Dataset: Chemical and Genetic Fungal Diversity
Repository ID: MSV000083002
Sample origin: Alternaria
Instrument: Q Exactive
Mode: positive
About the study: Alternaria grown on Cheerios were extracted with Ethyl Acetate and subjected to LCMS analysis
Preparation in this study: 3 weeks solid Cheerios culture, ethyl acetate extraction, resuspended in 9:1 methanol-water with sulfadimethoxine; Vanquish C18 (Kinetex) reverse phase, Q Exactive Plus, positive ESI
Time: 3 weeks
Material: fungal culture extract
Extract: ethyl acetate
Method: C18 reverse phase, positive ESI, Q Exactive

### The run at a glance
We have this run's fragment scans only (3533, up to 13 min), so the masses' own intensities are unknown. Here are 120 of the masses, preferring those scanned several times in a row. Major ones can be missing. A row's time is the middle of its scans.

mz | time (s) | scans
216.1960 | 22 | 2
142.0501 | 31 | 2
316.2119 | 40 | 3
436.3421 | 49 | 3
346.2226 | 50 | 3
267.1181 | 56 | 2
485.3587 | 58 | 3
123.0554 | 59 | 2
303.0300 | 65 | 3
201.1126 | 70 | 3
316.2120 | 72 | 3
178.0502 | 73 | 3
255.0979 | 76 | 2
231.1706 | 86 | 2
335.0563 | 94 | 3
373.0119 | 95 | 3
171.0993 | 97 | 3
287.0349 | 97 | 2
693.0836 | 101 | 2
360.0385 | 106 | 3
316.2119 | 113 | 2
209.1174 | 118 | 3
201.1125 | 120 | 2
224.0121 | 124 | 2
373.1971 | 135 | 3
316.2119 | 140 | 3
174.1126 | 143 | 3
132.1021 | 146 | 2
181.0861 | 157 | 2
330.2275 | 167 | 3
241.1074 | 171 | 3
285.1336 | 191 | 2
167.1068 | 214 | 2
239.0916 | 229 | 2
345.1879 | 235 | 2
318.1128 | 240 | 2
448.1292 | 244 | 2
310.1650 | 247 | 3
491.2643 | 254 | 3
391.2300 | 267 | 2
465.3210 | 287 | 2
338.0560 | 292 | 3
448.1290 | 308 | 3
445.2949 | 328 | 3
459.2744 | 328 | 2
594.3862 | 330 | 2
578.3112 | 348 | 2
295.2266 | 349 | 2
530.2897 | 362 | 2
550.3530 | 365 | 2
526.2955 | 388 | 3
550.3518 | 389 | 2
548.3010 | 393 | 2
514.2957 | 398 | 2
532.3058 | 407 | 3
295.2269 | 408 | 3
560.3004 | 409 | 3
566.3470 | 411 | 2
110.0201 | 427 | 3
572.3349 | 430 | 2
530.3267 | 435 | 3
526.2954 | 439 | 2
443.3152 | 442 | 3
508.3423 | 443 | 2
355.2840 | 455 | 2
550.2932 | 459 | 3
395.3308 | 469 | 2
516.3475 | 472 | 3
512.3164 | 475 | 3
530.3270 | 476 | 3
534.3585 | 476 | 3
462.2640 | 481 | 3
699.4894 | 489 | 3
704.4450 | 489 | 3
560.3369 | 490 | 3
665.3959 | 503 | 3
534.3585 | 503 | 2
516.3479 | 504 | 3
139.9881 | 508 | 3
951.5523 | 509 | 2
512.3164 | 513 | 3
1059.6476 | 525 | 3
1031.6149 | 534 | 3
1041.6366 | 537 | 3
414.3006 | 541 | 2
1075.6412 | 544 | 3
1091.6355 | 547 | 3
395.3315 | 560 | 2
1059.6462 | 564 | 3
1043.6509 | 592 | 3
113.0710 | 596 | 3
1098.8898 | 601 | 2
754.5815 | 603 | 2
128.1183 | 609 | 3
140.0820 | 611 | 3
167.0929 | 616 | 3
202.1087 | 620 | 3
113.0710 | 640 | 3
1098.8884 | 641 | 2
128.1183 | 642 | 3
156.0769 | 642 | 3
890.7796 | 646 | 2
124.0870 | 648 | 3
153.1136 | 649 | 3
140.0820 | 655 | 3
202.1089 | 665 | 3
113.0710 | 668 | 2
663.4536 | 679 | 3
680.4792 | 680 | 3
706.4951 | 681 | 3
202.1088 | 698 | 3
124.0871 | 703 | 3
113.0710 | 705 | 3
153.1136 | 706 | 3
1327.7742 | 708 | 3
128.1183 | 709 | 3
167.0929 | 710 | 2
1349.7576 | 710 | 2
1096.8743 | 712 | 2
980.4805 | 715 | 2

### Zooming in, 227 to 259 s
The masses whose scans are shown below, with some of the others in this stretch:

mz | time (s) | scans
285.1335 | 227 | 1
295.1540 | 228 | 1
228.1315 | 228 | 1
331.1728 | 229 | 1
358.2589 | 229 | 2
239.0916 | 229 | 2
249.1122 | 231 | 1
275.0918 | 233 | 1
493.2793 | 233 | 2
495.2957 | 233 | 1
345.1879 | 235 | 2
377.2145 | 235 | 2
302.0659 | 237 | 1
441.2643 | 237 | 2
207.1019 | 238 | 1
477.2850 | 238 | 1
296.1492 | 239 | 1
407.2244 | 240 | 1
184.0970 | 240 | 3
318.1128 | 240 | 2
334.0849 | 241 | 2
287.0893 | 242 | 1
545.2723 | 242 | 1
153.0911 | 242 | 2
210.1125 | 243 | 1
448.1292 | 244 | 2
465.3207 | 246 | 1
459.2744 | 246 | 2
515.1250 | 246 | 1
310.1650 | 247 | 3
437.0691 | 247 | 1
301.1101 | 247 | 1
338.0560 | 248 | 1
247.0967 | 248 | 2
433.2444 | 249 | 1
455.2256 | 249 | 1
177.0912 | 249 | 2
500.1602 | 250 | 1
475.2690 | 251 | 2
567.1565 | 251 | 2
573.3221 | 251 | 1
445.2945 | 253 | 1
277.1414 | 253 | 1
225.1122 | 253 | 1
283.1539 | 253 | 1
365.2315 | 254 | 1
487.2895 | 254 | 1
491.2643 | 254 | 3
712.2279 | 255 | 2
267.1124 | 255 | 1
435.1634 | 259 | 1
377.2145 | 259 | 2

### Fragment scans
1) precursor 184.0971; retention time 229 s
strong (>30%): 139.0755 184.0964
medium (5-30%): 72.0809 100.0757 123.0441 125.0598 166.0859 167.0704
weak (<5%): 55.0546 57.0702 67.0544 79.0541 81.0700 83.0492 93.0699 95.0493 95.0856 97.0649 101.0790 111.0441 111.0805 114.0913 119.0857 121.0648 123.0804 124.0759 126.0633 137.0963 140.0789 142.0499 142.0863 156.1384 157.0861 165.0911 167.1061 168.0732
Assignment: Composition C9H14NO3+; not identified further.
Peaks:
  m/z 55.0546 C4H7+
  m/z 57.0702 C4H9+
  m/z 67.0544 C5H7+
  m/z 72.0809 C4H10N+
  m/z 81.0700 C6H9+
  m/z 83.0492 C5H7O+
  m/z 93.0699 C7H9+ (loss of C2H5NO3)
  m/z 95.0493 C6H7O+ (loss of C3H7NO2)
  m/z 97.0649 C6H9O+ (loss of C3H5NO2)
  m/z 100.0757 C5H10NO+ (loss of C4H4O2)
  m/z 111.0441 C6H7O2+ (loss of C3H7NO)
  m/z 111.0805 C7H11O+ (loss of C2H3NO2)
  m/z 121.0648 C8H9O+ (loss of CH5NO2)
  m/z 123.0441 C7H7O2+ (loss of C2H7NO)
  m/z 124.0759 C7H10NO+ (loss of C2H4O2)
  m/z 125.0598 C7H9O2+ (loss of C2H5NO)
  m/z 139.0755 C8H11O2+ (loss of CH3NO)
  m/z 142.0499 C6H8NO3+ (loss of C3H6)
  m/z 142.0863 C7H12NO2+ (loss of C2H2O)
  m/z 157.0861 C8H13O3+ (loss of HCN)
  m/z 166.0859 C9H12NO2+ (loss of H2O)
  m/z 167.0704 C9H11O3+ (loss of NH3)
  m/z 184.0964 precursor

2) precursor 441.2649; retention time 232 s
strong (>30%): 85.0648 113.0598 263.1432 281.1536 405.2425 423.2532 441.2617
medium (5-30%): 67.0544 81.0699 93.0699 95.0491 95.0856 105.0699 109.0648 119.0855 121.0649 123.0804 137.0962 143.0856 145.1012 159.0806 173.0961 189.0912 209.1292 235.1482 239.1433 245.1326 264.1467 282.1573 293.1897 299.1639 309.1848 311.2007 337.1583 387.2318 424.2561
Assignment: Best ion formula, uncertain: C27H37O5+. This scan alone may not settle the call.
Peaks:
  m/z 67.0544 C5H7+
  m/z 81.0699 C6H9+
  m/z 85.0648 C5H9O+
  m/z 93.0699 C7H9+
  m/z 95.0491 C6H7O+
  m/z 95.0856 C7H11+
  m/z 105.0699 C8H9+
  m/z 109.0648 C7H9O+
  m/z 113.0598 C6H9O2+
  m/z 119.0855 C9H11+
  m/z 121.0649 C8H9O+
  m/z 123.0804 C8H11O+
  m/z 137.0962 C9H13O+
  m/z 143.0856 C11H11+
  m/z 145.1012 C11H13+
  m/z 159.0806 C11H11O+
  m/z 173.0961 C12H13O+
  m/z 189.0912 C12H13O2+
  m/z 235.1482 C18H19+
  m/z 239.1433 C17H19O+
  m/z 263.1432 C19H19O+
  m/z 281.1536 C19H21O2+
  m/z 293.1897 C21H25O+
  m/z 299.1639 C19H23O3+
  m/z 309.1848 C21H25O2+
  m/z 311.2007 C21H27O2+
  m/z 387.2318 C27H31O2+ (loss of 3 H2O)
  m/z 405.2425 C27H33O3+ (loss of 2 H2O)
  m/z 423.2532 C27H35O4+ (loss of H2O)
  m/z 441.2617 precursor

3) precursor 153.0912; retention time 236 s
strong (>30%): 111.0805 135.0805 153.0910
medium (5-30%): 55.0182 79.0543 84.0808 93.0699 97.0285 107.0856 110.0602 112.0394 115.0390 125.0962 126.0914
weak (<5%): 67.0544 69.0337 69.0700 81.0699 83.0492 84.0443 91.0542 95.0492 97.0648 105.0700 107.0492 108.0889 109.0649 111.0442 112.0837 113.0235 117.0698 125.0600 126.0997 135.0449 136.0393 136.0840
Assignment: Mass differences fit H2O to 135.0805, CO to 125.0962, C2H2O to 111.0805, CH2O2 to 107.0856. Low-mass fragments fit 135.0805 C9H11O+, 125.0962 C8H13O+, 125.0600 C7H9O2+, 111.0805 C7H11O+, 111.0442 C6H7O2+, 110.0602 C6H8NO+, 109.0649 C7H9O+, 107.0856 C8H11+, 107.0492 C7H7O+, 97.0648 C6H9O+, 97.0285 C5H5O2+, 93.0699 C7H9+, 91.0542 C7H7+, 84.0808 C5H10N+, 83.0492 C5H7O+, 81.0699 C6H9+, 79.0543 C6H7+, 69.0700 C5H9+, 69.0337 C4H5O+, 55.0182 C3H3O+. Commonly read as 84.0808 (lysine or pipecolate immonium), though other structures fit. Formula: undetermined. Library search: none.

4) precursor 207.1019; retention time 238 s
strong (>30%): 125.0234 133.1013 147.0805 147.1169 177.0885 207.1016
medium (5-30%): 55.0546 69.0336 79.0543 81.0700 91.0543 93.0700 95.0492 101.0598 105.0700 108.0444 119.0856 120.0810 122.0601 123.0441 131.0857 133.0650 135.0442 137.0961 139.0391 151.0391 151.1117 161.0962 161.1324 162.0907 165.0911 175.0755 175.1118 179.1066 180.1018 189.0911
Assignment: Mass differences fit C2H2O to 165.0911, C4H8 to 151.0391, C2H4O2 to 147.0805, C2H2O3 to 133.1013. Low-mass fragments fit 151.1117 C10H15O+, 147.1169 C11H15+, 139.0391 C7H7O3+, 137.0961 C9H13O+, 133.1013 C10H13+, 131.0857 C10H11+, 125.0234 C6H5O3+, 123.0441 C7H7O2+, 119.0856 C9H11+, 105.0700 C8H9+, 101.0598 C5H9O2+, 95.0492 C6H7O+, 93.0700 C7H9+, 91.0543 C7H7+, 81.0700 C6H9+, 79.0543 C6H7+, 69.0336 C4H5O+, 55.0546 C4H7+. Commonly read as 91.0543 (benzyl or tropylium), though other structures fit. Formula: undetermined. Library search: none.

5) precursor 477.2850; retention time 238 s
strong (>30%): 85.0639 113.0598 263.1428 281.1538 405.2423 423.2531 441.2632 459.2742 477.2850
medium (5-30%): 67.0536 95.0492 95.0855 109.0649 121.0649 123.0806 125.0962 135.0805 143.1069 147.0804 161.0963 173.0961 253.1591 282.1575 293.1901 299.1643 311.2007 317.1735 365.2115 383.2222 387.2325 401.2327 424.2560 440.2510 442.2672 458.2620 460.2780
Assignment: C27H41O7+; most likely C27H40O7 as [M+H]+. No structure assigned.
Peaks:
  m/z 67.0536 C5H7+
  m/z 85.0639 C5H9O+
  m/z 95.0492 C6H7O+
  m/z 95.0855 C7H11+
  m/z 109.0649 C7H9O+
  m/z 113.0598 C6H9O2+
  m/z 121.0649 C8H9O+
  m/z 123.0806 C8H11O+
  m/z 125.0962 C8H13O+
  m/z 135.0805 C9H11O+
  m/z 143.1069 C8H15O2+
  m/z 147.0804 C10H11O+
  m/z 161.0963 C11H13O+
  m/z 173.0961 C12H13O+
  m/z 253.1591 C18H21O+
  m/z 299.1643 C19H23O3+
  m/z 311.2007 C21H27O2+
  m/z 365.2115 C24H29O3+
  m/z 383.2222 C24H31O4+
  m/z 387.2325 C27H31O2+
  m/z 401.2327 C24H33O5+ (loss of C3H8O2)
  m/z 405.2423 C27H33O3+
  m/z 423.2531 C27H35O4+ (loss of 3 H2O)
  m/z 441.2632 C27H37O5+ (loss of 2 H2O)
  m/z 459.2742 C27H39O6+ (loss of H2O)
  m/z 477.2850 precursor

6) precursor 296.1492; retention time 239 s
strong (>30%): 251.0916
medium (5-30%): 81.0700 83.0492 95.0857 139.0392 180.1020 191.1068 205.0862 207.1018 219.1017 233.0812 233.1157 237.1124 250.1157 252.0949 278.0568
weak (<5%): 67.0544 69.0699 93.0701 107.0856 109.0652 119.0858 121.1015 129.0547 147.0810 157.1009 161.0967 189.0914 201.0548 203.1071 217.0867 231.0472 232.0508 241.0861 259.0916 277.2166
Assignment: Best ion formula, uncertain: C15H22NO5+.
Peaks:
  m/z 81.0700 C6H9+
  m/z 83.0492 C5H7O+
  m/z 95.0857 C7H11+
  m/z 107.0856 C8H11+
  m/z 119.0858 C9H11+
  m/z 129.0547 C6H9O3+
  m/z 139.0392 C7H7O3+
  m/z 147.0810 C10H11O+
  m/z 157.1009 C12H13+
  m/z 180.1020 C10H14NO2+
  m/z 189.0914 C12H13O2+
  m/z 191.1068 C12H15O2+
  m/z 201.0548 C12H9O3+
  m/z 205.0862 C12H13O3+ (loss of C3H9NO2)
  m/z 207.1018 C12H15O3+ (loss of C3H7NO2)
  m/z 219.1017 C13H15O3+ (loss of C2H7NO2)
  m/z 233.0812 C13H13O4+
  m/z 237.1124 C13H17O4+ (loss of C2H5NO)
  m/z 251.0916 C13H15O5+ (loss of C2H7N)

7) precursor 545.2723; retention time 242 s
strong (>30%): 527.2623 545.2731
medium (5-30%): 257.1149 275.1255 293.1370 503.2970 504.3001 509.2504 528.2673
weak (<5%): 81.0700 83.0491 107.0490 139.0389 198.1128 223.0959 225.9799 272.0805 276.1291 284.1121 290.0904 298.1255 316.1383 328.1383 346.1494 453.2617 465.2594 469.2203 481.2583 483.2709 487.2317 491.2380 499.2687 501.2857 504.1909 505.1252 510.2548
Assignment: C28H42NaO9+; most likely C28H42O9 as [M+Na]+. No structure assigned.
Peaks:
  m/z 107.0490 C7H7O+
  m/z 139.0389 C7H7O3+
  m/z 257.1149 C14H18NaO3+
  m/z 275.1255 C14H20NaO4+
  m/z 293.1370 C14H22NaO5+
  m/z 483.2709 C27H40NaO6+ (loss of CH2O3)
  m/z 527.2623 C28H40NaO8+ (loss of H2O)
  m/z 545.2731 precursor

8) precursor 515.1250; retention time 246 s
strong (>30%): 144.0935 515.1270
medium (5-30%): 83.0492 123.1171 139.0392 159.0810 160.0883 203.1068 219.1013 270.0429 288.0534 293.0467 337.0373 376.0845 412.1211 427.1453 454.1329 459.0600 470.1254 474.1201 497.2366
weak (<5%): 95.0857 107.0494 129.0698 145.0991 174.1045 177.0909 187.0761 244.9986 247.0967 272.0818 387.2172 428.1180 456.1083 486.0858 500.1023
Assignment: Low-mass fragments fit 139.0392 C7H7O3+, 129.0698 C10H9+, 123.1171 C9H15+, 83.0492 C5H7O+. Formula: undetermined. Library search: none.

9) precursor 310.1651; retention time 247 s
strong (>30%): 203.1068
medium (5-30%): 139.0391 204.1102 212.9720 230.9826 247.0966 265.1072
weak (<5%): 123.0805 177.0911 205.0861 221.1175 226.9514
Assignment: C16H24NO5+; most likely C16H20O5 as [M+NH4]+. No structure assigned.
Peaks:
  m/z 139.0391 C7H7O3+
  m/z 203.1068 C13H15O2+
  m/z 247.0966 C14H15O4+
  m/z 265.1072 C14H17O5+ (loss of C2H7N)

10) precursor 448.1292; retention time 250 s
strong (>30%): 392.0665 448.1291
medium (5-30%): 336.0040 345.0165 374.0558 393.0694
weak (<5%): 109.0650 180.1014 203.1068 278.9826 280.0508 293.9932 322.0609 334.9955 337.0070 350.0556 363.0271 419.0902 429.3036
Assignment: Reads as metal adduct ion.

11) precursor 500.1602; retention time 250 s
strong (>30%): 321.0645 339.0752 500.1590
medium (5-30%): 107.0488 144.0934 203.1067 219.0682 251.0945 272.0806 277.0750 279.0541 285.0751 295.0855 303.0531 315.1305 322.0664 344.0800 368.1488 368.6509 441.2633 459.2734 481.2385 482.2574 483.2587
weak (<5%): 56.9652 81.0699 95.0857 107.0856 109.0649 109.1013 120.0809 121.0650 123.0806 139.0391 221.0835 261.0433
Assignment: Low-mass fragments fit 107.0488 C7H7O+. Formula: undetermined. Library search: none.

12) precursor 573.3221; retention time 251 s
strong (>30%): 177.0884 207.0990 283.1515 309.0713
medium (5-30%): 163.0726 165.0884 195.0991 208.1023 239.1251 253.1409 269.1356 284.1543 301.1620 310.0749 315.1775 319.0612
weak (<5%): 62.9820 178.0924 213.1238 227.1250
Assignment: Candidate ion formulas, none certain: C31H50NaO6S+, score 0.08. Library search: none.

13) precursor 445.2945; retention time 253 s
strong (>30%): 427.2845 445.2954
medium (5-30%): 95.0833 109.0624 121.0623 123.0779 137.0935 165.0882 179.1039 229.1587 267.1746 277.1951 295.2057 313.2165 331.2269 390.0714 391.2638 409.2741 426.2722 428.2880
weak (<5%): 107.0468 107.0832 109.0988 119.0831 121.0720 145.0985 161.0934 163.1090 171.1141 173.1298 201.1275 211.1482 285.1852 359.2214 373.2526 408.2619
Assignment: C27H41O5+; most likely C27H40O5 as [M+H]+. No structure assigned.
Peaks:
  m/z 211.1482 C16H19+
  m/z 229.1587 C16H21O+
  m/z 267.1746 C19H23O+
  m/z 285.1852 C19H25O2+
  m/z 295.2057 C21H27O+
  m/z 313.2165 C21H29O2+
  m/z 331.2269 C21H31O3+
  m/z 373.2526 C27H33O+
  m/z 391.2638 C27H35O2+ (loss of 3 H2O)
  m/z 409.2741 C27H37O3+ (loss of 2 H2O)
  m/z 427.2845 C27H39O4+ (loss of H2O)
  m/z 445.2954 precursor

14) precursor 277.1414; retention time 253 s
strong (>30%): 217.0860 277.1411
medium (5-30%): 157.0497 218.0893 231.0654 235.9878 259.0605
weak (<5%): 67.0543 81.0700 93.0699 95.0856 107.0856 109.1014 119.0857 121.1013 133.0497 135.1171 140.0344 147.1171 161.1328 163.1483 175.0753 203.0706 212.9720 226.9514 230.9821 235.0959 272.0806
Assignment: Composition C14H22NaO4+; not identified further. This ion alone may not settle the call.

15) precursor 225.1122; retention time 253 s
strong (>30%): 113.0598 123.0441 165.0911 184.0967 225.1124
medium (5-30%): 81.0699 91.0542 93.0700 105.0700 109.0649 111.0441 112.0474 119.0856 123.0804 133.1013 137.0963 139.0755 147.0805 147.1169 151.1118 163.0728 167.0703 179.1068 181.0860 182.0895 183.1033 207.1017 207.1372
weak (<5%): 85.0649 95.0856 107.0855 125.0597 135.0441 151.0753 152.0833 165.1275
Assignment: Composition C12H17O4+; not identified further.
Peaks:
  m/z 81.0699 C6H9+
  m/z 85.0649 C5H9O+
  m/z 91.0542 C7H7+
  m/z 93.0700 C7H9+
  m/z 95.0856 C7H11+
  m/z 105.0700 C8H9+
  m/z 107.0855 C8H11+
  m/z 109.0649 C7H9O+
  m/z 111.0441 C6H7O2+
  m/z 113.0598 C6H9O2+
  m/z 119.0856 C9H11+
  m/z 123.0441 C7H7O2+
  m/z 123.0804 C8H11O+
  m/z 125.0597 C7H9O2+
  m/z 133.1013 C10H13+ (loss of C2H4O4)
  m/z 135.0441 C8H7O2+ (loss of C4H10O2)
  m/z 137.0963 C9H13O+ (loss of C3H4O3)
  m/z 139.0755 C8H11O2+ (loss of C4H6O2)
  m/z 147.0805 C10H11O+ (loss of C2H6O3)
  m/z 147.1169 C11H15+ (loss of CH2O4)
  m/z 151.0753 C9H11O2+ (loss of C3H6O2)
  m/z 151.1118 C10H15O+ (loss of C2H2O3)
  m/z 165.0911 C10H13O2+ (loss of C2H4O2)
  m/z 167.0703 C9H11O3+ (loss of C3H6O)
  m/z 179.1068 C11H15O2+ (loss of CH2O2)
  m/z 181.0860 C10H13O3+ (loss of C2H4O)
  m/z 207.1017 C12H15O3+ (loss of H2O)
  m/z 225.1124 precursor

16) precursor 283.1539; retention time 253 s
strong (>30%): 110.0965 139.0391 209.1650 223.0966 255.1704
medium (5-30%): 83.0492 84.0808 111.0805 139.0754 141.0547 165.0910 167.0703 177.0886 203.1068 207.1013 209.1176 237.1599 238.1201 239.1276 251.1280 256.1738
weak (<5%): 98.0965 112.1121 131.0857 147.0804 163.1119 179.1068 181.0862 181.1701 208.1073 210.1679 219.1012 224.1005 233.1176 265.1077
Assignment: C15H23O5+; most likely C15H22O5 as [M+H]+. No structure assigned.

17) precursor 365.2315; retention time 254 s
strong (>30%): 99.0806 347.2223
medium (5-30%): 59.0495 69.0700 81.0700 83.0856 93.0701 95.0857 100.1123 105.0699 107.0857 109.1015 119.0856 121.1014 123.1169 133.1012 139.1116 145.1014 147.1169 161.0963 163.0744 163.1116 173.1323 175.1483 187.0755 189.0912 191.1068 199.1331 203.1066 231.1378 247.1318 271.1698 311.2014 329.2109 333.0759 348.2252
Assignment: Best ion formula, uncertain: C21H33O5+. This scan alone may not settle the call.
Peaks:
  m/z 59.0495 C3H7O+
  m/z 69.0700 C5H9+
  m/z 81.0700 C6H9+
  m/z 83.0856 C6H11+
  m/z 93.0701 C7H9+
  m/z 95.0857 C7H11+
  m/z 99.0806 C6H11O+
  m/z 105.0699 C8H9+
  m/z 107.0857 C8H11+
  m/z 109.1015 C8H13+
  m/z 119.0856 C9H11+
  m/z 123.1169 C9H15+
  m/z 133.1012 C10H13+
  m/z 139.1116 C9H15O+
  m/z 145.1014 C11H13+
  m/z 147.1169 C11H15+
  m/z 161.0963 C11H13O+
  m/z 163.1116 C11H15O+
  m/z 173.1323 C13H17+
  m/z 175.1483 C13H19+
  m/z 187.0755 C12H11O2+
  m/z 189.0912 C12H13O2+
  m/z 191.1068 C12H15O2+
  m/z 199.1331 C11H19O3+
  m/z 203.1066 C13H15O2+
  m/z 231.1378 C15H19O2+
  m/z 271.1698 C18H23O2+
  m/z 311.2014 C21H27O2+ (loss of 3 H2O)
  m/z 329.2109 C21H29O3+ (loss of 2 H2O)
  m/z 347.2223 C21H31O4+ (loss of H2O)

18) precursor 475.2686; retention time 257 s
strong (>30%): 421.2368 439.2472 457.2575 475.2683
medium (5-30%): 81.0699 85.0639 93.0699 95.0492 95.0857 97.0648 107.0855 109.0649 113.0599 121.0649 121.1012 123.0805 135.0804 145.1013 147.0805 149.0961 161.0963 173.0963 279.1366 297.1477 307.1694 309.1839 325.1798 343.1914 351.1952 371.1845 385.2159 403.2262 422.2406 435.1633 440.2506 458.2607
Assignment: Best ion formula, uncertain: C27H39O7+.
Peaks:
  m/z 81.0699 C6H9+
  m/z 85.0639 C5H9O+
  m/z 93.0699 C7H9+
  m/z 95.0492 C6H7O+
  m/z 95.0857 C7H11+
  m/z 97.0648 C6H9O+
  m/z 107.0855 C8H11+
  m/z 109.0649 C7H9O+
  m/z 113.0599 C6H9O2+
  m/z 121.0649 C8H9O+
  m/z 123.0805 C8H11O+
  m/z 135.0804 C9H11O+
  m/z 145.1013 C11H13+
  m/z 147.0805 C10H11O+
  m/z 149.0961 C10H13O+
  m/z 161.0963 C11H13O+
  m/z 173.0963 C12H13O+
  m/z 325.1798 C21H25O3+
  m/z 343.1914 C21H27O4+
  m/z 371.1845 C22H27O5+
  m/z 385.2159 C27H29O2+
  m/z 403.2262 C27H31O3+
  m/z 421.2368 C27H33O4+ (loss of 3 H2O)
  m/z 439.2472 C27H35O5+ (loss of 2 H2O)
  m/z 457.2575 C27H37O6+ (loss of H2O)
  m/z 475.2683 precursor

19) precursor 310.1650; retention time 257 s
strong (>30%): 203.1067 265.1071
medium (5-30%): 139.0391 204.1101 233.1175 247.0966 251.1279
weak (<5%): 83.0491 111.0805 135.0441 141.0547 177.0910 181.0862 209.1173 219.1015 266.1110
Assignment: C16H24NO5+; most likely C16H20O5 as [M+NH4]+. No structure assigned.
Peaks:
  m/z 139.0391 C7H7O3+
  m/z 177.0910 C11H13O2+
  m/z 203.1067 C13H15O2+
  m/z 209.1173 C12H17O3+
  m/z 233.1175 C14H17O3+ (loss of C2H7NO2)
  m/z 247.0966 C14H15O4+
  m/z 251.1279 C14H19O4+ (loss of C2H5NO)
  m/z 265.1071 C14H17O5+ (loss of C2H7N)

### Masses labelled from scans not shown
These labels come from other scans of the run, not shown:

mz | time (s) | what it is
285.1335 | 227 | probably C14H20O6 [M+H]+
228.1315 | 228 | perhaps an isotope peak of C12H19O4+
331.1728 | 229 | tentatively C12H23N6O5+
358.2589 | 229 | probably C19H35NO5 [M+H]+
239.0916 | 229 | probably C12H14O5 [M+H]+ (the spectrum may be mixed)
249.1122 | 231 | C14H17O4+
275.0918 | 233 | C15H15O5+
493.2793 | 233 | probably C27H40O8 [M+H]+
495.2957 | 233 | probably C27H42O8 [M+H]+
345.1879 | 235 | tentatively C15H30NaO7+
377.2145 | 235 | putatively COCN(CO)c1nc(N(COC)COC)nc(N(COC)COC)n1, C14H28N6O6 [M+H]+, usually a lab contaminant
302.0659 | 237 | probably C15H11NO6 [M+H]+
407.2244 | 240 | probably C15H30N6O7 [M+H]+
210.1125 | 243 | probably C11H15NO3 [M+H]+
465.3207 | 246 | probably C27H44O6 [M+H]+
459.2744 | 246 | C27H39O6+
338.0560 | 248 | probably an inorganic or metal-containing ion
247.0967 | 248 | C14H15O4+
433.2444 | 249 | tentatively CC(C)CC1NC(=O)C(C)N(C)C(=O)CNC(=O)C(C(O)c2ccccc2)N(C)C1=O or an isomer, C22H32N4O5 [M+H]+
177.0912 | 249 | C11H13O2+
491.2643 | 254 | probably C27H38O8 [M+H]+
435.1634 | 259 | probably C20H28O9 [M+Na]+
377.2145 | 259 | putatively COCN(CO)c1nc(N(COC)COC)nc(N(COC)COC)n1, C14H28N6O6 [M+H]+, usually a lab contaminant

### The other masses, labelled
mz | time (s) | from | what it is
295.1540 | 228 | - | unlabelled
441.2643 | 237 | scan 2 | tentatively C27H37O5+
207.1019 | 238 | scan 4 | unlabelled
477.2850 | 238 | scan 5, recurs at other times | probably C27H40O7 [M+H]+ (perhaps background, or a peak's tail)
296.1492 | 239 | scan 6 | tentatively C15H22NO5+
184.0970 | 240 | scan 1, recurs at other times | C9H14NO3+ (perhaps background, or a peak's tail)
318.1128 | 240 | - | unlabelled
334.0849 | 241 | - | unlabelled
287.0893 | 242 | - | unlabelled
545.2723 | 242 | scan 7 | probably C28H42O9 [M+Na]+
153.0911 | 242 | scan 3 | unlabelled
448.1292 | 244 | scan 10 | probably a metal adduct ion
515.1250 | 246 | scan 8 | unlabelled
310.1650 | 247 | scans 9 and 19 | probably C16H20O5 [M+NH4]+
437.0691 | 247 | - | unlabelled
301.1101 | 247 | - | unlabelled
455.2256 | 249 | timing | probably [M+Na]+ of the molecule that gives 433.2444 (C22H32N4O5)
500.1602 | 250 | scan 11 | unlabelled
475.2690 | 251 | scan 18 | tentatively C27H39O7+
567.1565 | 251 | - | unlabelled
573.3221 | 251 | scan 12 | unlabelled
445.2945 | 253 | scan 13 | probably C27H40O5 [M+H]+
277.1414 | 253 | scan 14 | probably C14H22NaO4+
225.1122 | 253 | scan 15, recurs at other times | C12H17O4+ (perhaps background, or a peak's tail)
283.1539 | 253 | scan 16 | probably C15H22O5 [M+H]+
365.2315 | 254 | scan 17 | tentatively C21H33O5+
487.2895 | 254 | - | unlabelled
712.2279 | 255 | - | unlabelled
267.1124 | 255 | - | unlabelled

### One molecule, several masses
- At 249 s, 2 masses probably come from one molecule, tentatively CC(C)CC1NC(=O)C(C)N(C)C(=O)CNC(=O)C(C(O)c2ccccc2)N(C)C1=O or an isomer (C22H32N4O5): 433.2444 [M+H]+ and 455.2256 [M+Na]+.